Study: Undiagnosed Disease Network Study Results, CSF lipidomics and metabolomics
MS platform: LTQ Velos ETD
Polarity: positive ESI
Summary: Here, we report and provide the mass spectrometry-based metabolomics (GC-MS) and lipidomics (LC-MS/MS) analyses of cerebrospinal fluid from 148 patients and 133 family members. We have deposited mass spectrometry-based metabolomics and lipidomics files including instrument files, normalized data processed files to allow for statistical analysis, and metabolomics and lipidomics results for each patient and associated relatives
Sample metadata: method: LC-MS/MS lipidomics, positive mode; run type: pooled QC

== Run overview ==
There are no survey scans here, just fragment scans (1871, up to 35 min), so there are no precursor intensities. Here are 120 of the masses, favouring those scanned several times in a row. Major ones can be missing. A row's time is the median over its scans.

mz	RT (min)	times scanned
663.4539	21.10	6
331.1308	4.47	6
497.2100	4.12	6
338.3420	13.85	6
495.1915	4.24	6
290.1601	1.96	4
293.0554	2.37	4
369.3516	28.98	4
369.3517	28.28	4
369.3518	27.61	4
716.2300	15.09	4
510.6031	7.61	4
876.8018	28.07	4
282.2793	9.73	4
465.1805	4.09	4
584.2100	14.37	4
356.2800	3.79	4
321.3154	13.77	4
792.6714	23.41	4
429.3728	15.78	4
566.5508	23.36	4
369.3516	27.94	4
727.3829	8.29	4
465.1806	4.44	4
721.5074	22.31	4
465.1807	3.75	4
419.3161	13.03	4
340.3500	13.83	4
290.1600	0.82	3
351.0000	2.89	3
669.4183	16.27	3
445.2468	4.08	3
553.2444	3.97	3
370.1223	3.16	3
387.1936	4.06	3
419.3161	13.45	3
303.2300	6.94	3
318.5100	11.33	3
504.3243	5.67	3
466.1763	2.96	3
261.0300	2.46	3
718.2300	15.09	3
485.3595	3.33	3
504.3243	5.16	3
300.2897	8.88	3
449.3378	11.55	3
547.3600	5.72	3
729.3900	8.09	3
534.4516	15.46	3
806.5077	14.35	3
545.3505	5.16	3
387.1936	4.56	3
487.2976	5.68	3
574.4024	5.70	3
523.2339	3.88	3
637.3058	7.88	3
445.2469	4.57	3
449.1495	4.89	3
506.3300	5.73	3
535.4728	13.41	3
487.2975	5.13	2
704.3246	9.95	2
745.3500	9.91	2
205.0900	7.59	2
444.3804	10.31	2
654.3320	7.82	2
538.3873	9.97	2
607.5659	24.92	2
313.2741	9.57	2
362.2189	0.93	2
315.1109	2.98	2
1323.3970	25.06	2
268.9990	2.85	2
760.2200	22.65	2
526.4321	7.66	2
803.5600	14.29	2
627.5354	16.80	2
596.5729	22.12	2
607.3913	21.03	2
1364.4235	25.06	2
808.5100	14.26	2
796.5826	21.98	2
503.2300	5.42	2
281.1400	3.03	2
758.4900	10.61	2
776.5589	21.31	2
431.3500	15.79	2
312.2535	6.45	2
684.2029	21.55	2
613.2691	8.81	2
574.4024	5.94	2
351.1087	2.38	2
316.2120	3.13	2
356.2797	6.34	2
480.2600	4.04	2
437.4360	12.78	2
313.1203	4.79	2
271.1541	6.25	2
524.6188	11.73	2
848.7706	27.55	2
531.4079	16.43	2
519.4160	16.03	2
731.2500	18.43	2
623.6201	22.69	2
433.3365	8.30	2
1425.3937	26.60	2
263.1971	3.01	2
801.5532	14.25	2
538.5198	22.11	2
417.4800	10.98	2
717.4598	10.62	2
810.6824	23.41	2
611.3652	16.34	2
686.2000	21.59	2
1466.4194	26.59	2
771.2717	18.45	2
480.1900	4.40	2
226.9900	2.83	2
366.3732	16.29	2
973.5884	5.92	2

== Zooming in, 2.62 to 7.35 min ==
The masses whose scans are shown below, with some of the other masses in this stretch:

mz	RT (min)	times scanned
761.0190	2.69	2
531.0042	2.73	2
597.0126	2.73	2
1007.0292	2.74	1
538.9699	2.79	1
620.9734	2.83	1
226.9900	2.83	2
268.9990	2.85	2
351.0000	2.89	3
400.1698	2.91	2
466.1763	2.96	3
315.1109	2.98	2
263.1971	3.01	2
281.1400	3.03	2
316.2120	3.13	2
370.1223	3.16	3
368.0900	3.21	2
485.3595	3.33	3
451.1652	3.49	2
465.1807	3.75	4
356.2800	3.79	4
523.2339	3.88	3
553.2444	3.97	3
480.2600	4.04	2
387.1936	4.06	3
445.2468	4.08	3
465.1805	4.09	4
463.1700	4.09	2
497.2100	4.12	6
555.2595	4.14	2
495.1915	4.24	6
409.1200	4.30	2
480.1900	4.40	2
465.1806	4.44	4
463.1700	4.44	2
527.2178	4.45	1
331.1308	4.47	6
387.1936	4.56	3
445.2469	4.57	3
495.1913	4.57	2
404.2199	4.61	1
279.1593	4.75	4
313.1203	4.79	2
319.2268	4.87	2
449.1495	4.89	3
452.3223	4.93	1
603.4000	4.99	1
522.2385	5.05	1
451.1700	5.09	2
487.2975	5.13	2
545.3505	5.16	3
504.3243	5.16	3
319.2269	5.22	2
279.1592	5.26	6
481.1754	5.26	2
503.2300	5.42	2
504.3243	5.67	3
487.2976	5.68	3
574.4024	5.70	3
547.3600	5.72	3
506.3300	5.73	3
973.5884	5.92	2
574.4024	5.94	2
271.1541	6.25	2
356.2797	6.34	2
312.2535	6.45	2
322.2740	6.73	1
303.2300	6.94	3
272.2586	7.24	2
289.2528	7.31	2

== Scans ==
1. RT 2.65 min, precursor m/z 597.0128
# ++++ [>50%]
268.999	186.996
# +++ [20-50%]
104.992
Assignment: Likely salt cluster ion: C14H21O14Na8+. (p = 0.94)

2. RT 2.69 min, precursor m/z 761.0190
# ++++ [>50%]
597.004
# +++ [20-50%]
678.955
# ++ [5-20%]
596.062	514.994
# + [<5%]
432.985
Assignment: Likely salt cluster ion: C18H27O18Na10+. This scan alone may not settle the call. (p = 0.84)

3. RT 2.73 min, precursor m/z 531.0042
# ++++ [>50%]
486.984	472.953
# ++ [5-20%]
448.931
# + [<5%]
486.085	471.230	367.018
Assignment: Likely inorganic or metal-containing ion. (p = 0.80)

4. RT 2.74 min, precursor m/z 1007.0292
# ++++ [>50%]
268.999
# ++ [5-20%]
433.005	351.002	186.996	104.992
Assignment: Likely salt cluster ion: C24H36O24Na13+. (p = 0.54)

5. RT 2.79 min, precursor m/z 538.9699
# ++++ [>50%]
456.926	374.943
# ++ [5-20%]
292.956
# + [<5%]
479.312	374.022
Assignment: Likely inorganic or metal-containing ion. This scan alone may not settle the call. (p = 0.78)

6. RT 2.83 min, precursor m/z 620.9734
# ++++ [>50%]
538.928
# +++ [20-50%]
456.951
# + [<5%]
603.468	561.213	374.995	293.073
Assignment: Likely inorganic or metal-containing ion. This scan alone may not settle the call. (p = 0.78)

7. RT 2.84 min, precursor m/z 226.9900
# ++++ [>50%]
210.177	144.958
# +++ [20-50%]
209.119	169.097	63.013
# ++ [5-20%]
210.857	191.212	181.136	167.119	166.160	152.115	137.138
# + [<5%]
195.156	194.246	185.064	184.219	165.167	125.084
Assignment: Likely inorganic or metal-containing ion. This scan alone may not settle the call. (p = 0.67)

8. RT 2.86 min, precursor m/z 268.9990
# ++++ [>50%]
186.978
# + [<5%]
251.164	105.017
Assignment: Likely salt cluster ion: C6H9O6Na4+. This scan alone may not settle the call. (p = 0.94)

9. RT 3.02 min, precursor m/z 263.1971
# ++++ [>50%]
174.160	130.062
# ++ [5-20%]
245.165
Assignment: Ion formula C12H27N2O4+; adduct and structure open. This scan alone may not settle the call.

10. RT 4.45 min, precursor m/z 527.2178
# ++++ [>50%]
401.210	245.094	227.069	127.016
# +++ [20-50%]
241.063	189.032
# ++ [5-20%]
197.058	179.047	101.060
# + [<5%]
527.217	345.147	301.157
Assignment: C22H41O10P2+; most likely C22H40O10P2 as [M+H]+. No structure assigned. (p = 0.81).
Chance of each structure for C22H40O10P2 [M+H]+: COP(=O)(OC)OCC(CO)(CO)COP(=O)(OC)Oc1ccc(C(C)(C)C)cc1C(C)(C)C (in silico) 0.14; something else 0.86

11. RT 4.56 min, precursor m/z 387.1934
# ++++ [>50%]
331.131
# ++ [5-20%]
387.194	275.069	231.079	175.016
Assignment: Best ion formula, uncertain: C22H23N6O+. Another ion of the same compound would help confirm this. (p = 0.55)

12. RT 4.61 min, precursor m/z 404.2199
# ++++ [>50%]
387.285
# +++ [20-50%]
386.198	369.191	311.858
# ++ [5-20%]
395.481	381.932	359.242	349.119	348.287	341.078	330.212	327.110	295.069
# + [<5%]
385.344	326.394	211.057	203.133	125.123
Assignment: Best ion formula, uncertain: C22H26N7O+. This scan alone may not settle the call. Much of the strong signal is not assigned to this ion.

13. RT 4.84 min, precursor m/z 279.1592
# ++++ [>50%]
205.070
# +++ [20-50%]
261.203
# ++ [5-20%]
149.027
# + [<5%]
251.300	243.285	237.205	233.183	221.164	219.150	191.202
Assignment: Ion formula C16H23O4+; adduct and structure open. This scan alone may not settle the call. Much of the strong signal is not assigned to this ion.

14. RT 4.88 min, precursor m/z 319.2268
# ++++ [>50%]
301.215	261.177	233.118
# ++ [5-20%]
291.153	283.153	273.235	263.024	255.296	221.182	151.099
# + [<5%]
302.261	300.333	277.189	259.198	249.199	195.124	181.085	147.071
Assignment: C20H31O3+; most likely C20H30O3 as [M+H]+. No structure assigned.

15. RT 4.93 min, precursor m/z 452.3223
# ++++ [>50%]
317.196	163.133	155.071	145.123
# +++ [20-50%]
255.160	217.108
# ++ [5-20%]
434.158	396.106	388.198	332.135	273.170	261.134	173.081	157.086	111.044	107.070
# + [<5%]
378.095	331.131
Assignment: Likely Bis[2-(2-butoxyethoxy)ethyl] hexandioate, CCCCOCCOCCOC(=O)CCCCC(=O)OCCOCCOCCCC (C22H42O8, [M+NH4]+). (p = 0.72).
Chance of each structure for C22H42O8 [M+NH4]+: Bis[2-(2-butoxyethoxy)ethyl] hexandioate, CCCCOCCOCCOC(=O)CCCCC(=O)OCCOCCOCCCC 0.72; bis[2-[2-(2-methylpropoxy)ethoxy]ethyl] hexanedioate, CC(C)COCCOCCOC(=O)CCCCC(=O)OCCOCCOCC(C)C 0.07; bis[2-(2-butoxyethoxy)ethyl] 3-methylpentanedioate, CCCCOCCOCCOC(=O)CC(C)CC(=O)OCCOCCOCCCC 0.03; something else 0.18

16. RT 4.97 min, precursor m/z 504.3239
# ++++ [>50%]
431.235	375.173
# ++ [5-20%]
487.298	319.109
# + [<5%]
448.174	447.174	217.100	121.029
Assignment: Best ion formula, uncertain: C29H47NO4P+. (p = 0.59).
Chance of each structure for C29H43O4P [M+NH4]+: CC(C)(C)c1cc2c(c(C(C)(C)C)c1)OP(=O)(O)Oc1c(cc(C(C)(C)C)cc1C(C)(C)C)C2 0.47; something else 0.53

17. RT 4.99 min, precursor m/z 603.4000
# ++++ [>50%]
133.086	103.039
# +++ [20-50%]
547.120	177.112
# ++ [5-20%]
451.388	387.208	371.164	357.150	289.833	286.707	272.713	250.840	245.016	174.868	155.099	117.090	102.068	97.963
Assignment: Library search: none. No formula scored well. By mass alone: 133.086 C6H13O3+, 103.039 C4H7O3+. Possible markers: 133.086 (polyethylene glycol unit).

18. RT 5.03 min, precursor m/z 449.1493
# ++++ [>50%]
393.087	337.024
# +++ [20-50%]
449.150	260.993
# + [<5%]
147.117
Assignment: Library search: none. Ranked ion formulas (unconfirmed): C19H31O8P2+, score 0.40. Losses from the precursor: C4H8 to 393.087.

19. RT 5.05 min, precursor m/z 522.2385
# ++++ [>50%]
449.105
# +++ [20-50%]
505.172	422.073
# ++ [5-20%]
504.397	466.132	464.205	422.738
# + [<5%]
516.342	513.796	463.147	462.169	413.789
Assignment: Best ion formula, uncertain: C32H32N3O4+. This scan alone may not settle the call. Much of the strong signal is not assigned to this ion.

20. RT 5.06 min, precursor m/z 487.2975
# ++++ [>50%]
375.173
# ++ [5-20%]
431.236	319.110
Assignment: Tentatively CC(C)(C)c1cc2c(c(C(C)(C)C)c1)OP(=O)(O)Oc1c(cc(C(C)(C)C)cc1C(C)(C)C)C2 (C29H43O4P, [M+H]+). (p = 0.54). Likely class: Organic phosphoric acids and derivatives.
Chance of each structure for C29H43O4P [M+H]+: CC(C)(C)c1cc2c(c(C(C)(C)C)c1)OP(=O)(O)Oc1c(cc(C(C)(C)C)cc1C(C)(C)C)C2 0.54; CC(C)(C)c1ccc2c(C(C)(C)C)c1Cc1c(C(C)(C)C)ccc(c1C(C)(C)C)OP(=O)(O)O2 0.04; COP1(=O)Oc2c(cc(C(C)(C)C)cc2C(C)(C)C)-c2cc(C(C)(C)C)cc(C(C)(C)C)c2O1 0.04; CC(C)(C)c1cc2c(c(C(C)(C)C)c1)Cc1c(cc(C(C)(C)C)cc1C(C)(C)C)OP(=O)(O)O2 0.04; something else 0.34

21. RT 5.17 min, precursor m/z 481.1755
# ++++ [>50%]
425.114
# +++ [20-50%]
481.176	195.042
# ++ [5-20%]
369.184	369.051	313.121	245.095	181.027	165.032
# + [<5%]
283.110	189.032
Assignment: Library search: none. Ranked ion formulas (unconfirmed): C20H35O9P2+, score 0.42. Losses from the precursor: C4H8 to 425.114.

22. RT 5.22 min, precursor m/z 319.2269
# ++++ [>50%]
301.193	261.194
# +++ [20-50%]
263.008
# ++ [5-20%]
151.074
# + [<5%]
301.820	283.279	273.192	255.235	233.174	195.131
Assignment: Ion formula C20H31O3+; adduct and structure open. This scan alone may not settle the call. Much of the strong signal is not assigned to this ion.

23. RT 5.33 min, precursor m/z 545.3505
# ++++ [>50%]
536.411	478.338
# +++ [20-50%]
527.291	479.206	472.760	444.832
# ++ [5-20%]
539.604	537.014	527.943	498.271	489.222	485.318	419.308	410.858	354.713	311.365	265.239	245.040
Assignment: Best ion formula, uncertain: C31H50N2O4P+. Another ion of the same compound would help confirm this. Much of the strong signal is not assigned to this ion.

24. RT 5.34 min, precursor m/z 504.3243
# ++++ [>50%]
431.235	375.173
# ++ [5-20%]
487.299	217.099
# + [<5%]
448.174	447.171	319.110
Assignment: This mass peaks at the same time as that of scan 20, and together they fit one molecule, C29H43O4P, as [M+H]+ there and [M+NH4]+ here. That would make the ion C29H47NO4P+.
Chance of each structure for C29H43O4P [M+NH4]+: CC(C)(C)c1cc2c(c(C(C)(C)C)c1)OP(=O)(O)Oc1c(cc(C(C)(C)C)cc1C(C)(C)C)C2 0.47; something else 0.53

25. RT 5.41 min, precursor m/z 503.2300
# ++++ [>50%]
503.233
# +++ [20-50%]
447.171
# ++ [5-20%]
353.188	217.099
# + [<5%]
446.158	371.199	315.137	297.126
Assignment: Best ion formula, uncertain: C25H35N4O5S+. This scan alone may not settle the call. (p = 0.71)

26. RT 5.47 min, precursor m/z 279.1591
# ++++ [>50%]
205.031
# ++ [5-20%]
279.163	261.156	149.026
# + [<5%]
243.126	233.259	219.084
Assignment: Ion formula C16H23O4+; adduct and structure open. This scan alone may not settle the call. Much of the strong signal is not assigned to this ion.

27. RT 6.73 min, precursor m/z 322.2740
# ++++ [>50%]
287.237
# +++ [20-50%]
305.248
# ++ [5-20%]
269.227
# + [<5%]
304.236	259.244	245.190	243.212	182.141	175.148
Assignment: C20H36NO2+; most likely C20H32O2 as [M+NH4]+. No structure assigned. (p = 0.97)

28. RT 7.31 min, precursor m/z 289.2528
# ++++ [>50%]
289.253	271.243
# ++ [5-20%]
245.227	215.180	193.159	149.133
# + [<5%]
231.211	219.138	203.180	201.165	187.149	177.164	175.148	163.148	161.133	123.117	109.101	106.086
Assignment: Ion formula C20H33O+; adduct and structure open. (p = 1.00)

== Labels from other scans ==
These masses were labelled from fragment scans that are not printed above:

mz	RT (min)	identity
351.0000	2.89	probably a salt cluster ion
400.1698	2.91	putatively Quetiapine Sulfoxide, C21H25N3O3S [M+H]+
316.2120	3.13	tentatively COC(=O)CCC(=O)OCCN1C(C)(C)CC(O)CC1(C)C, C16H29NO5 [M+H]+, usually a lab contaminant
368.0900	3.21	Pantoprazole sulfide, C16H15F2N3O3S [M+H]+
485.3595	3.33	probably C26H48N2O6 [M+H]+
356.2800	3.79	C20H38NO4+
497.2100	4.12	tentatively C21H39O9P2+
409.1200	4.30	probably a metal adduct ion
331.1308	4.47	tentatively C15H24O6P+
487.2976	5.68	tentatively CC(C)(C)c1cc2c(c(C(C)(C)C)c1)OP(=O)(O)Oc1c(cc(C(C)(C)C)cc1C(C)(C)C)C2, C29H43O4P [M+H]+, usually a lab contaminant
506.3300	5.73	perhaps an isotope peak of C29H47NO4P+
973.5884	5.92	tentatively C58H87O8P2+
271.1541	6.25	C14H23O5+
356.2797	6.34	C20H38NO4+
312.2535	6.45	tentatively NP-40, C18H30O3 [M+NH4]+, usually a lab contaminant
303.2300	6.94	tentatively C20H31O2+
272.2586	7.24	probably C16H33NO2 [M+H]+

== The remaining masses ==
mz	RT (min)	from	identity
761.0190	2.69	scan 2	probably a salt cluster ion
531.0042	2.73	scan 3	probably an inorganic or metal-containing ion
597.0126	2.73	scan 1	probably a salt cluster ion
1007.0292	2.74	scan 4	probably a salt cluster ion
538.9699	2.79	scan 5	probably an inorganic or metal-containing ion
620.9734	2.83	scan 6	probably an inorganic or metal-containing ion
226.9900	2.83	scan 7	probably an inorganic or metal-containing ion
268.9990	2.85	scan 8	probably a salt cluster ion
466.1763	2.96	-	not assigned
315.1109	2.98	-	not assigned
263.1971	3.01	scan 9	probably C12H27N2O4+
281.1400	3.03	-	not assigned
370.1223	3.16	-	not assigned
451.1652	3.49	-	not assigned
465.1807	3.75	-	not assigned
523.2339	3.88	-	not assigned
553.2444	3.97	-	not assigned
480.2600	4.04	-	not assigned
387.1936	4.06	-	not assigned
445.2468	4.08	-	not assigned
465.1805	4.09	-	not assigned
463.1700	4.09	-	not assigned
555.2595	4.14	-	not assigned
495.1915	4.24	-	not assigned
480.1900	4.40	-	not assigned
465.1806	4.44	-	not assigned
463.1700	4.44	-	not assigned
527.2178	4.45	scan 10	probably C22H40O10P2 [M+H]+
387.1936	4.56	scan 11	tentatively C22H23N6O+
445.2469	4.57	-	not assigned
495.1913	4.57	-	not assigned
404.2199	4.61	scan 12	tentatively C22H26N7O+ (the spectrum may be mixed)
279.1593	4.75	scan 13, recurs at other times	probably C16H23O4+ (the spectrum may be mixed) (perhaps background, or a peak's tail)
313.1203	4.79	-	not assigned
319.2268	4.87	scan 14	probably C20H30O3 [M+H]+
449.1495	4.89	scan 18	not assigned
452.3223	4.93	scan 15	likely Bis[2-(2-butoxyethoxy)ethyl] hexandioate, C22H42O8 [M+NH4]+, usually a lab contaminant
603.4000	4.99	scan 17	not assigned
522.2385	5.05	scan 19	tentatively C32H32N3O4+ (the spectrum may be mixed)
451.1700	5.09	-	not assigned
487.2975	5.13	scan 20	tentatively CC(C)(C)c1cc2c(c(C(C)(C)C)c1)OP(=O)(O)Oc1c(cc(C(C)(C)C)cc1C(C)(C)C)C2, C29H43O4P [M+H]+, usually a lab contaminant
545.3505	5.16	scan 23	tentatively C31H50N2O4P+ (the spectrum may be mixed)
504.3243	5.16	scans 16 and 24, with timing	probably [M+NH4]+ of the molecule that gives 487.2975 (C29H43O4P), usually a lab contaminant
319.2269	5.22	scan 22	probably C20H31O3+ (the spectrum may be mixed)
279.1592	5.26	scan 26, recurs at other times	probably C16H23O4+ (the spectrum may be mixed) (perhaps background, or a peak's tail)
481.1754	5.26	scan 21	not assigned
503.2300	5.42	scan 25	tentatively C25H35N4O5S+
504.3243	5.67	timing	probably [M+NH4]+ of the molecule that gives 487.2976 (C29H43O4P), usually a lab contaminant
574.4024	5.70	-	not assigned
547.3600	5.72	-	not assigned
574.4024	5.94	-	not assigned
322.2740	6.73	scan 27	probably C20H32O2 [M+NH4]+
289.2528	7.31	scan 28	C20H33O+

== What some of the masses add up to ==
- At 5.13 min, 2 masses probably come from one molecule, tentatively CC(C)(C)c1cc2c(c(C(C)(C)C)c1)OP(=O)(O)Oc1c(cc(C(C)(C)C)cc1C(C)(C)C)C2 (C29H43O4P), usually a lab contaminant: 487.2975 [M+H]+ and 504.3243 [M+NH4]+.
- At 5.68 min, 2 masses probably come from one molecule, tentatively CC(C)(C)c1cc2c(c(C(C)(C)C)c1)OP(=O)(O)Oc1c(cc(C(C)(C)C)cc1C(C)(C)C)C2 (C29H43O4P), usually a lab contaminant: 487.2976 [M+H]+ and 504.3243 [M+NH4]+.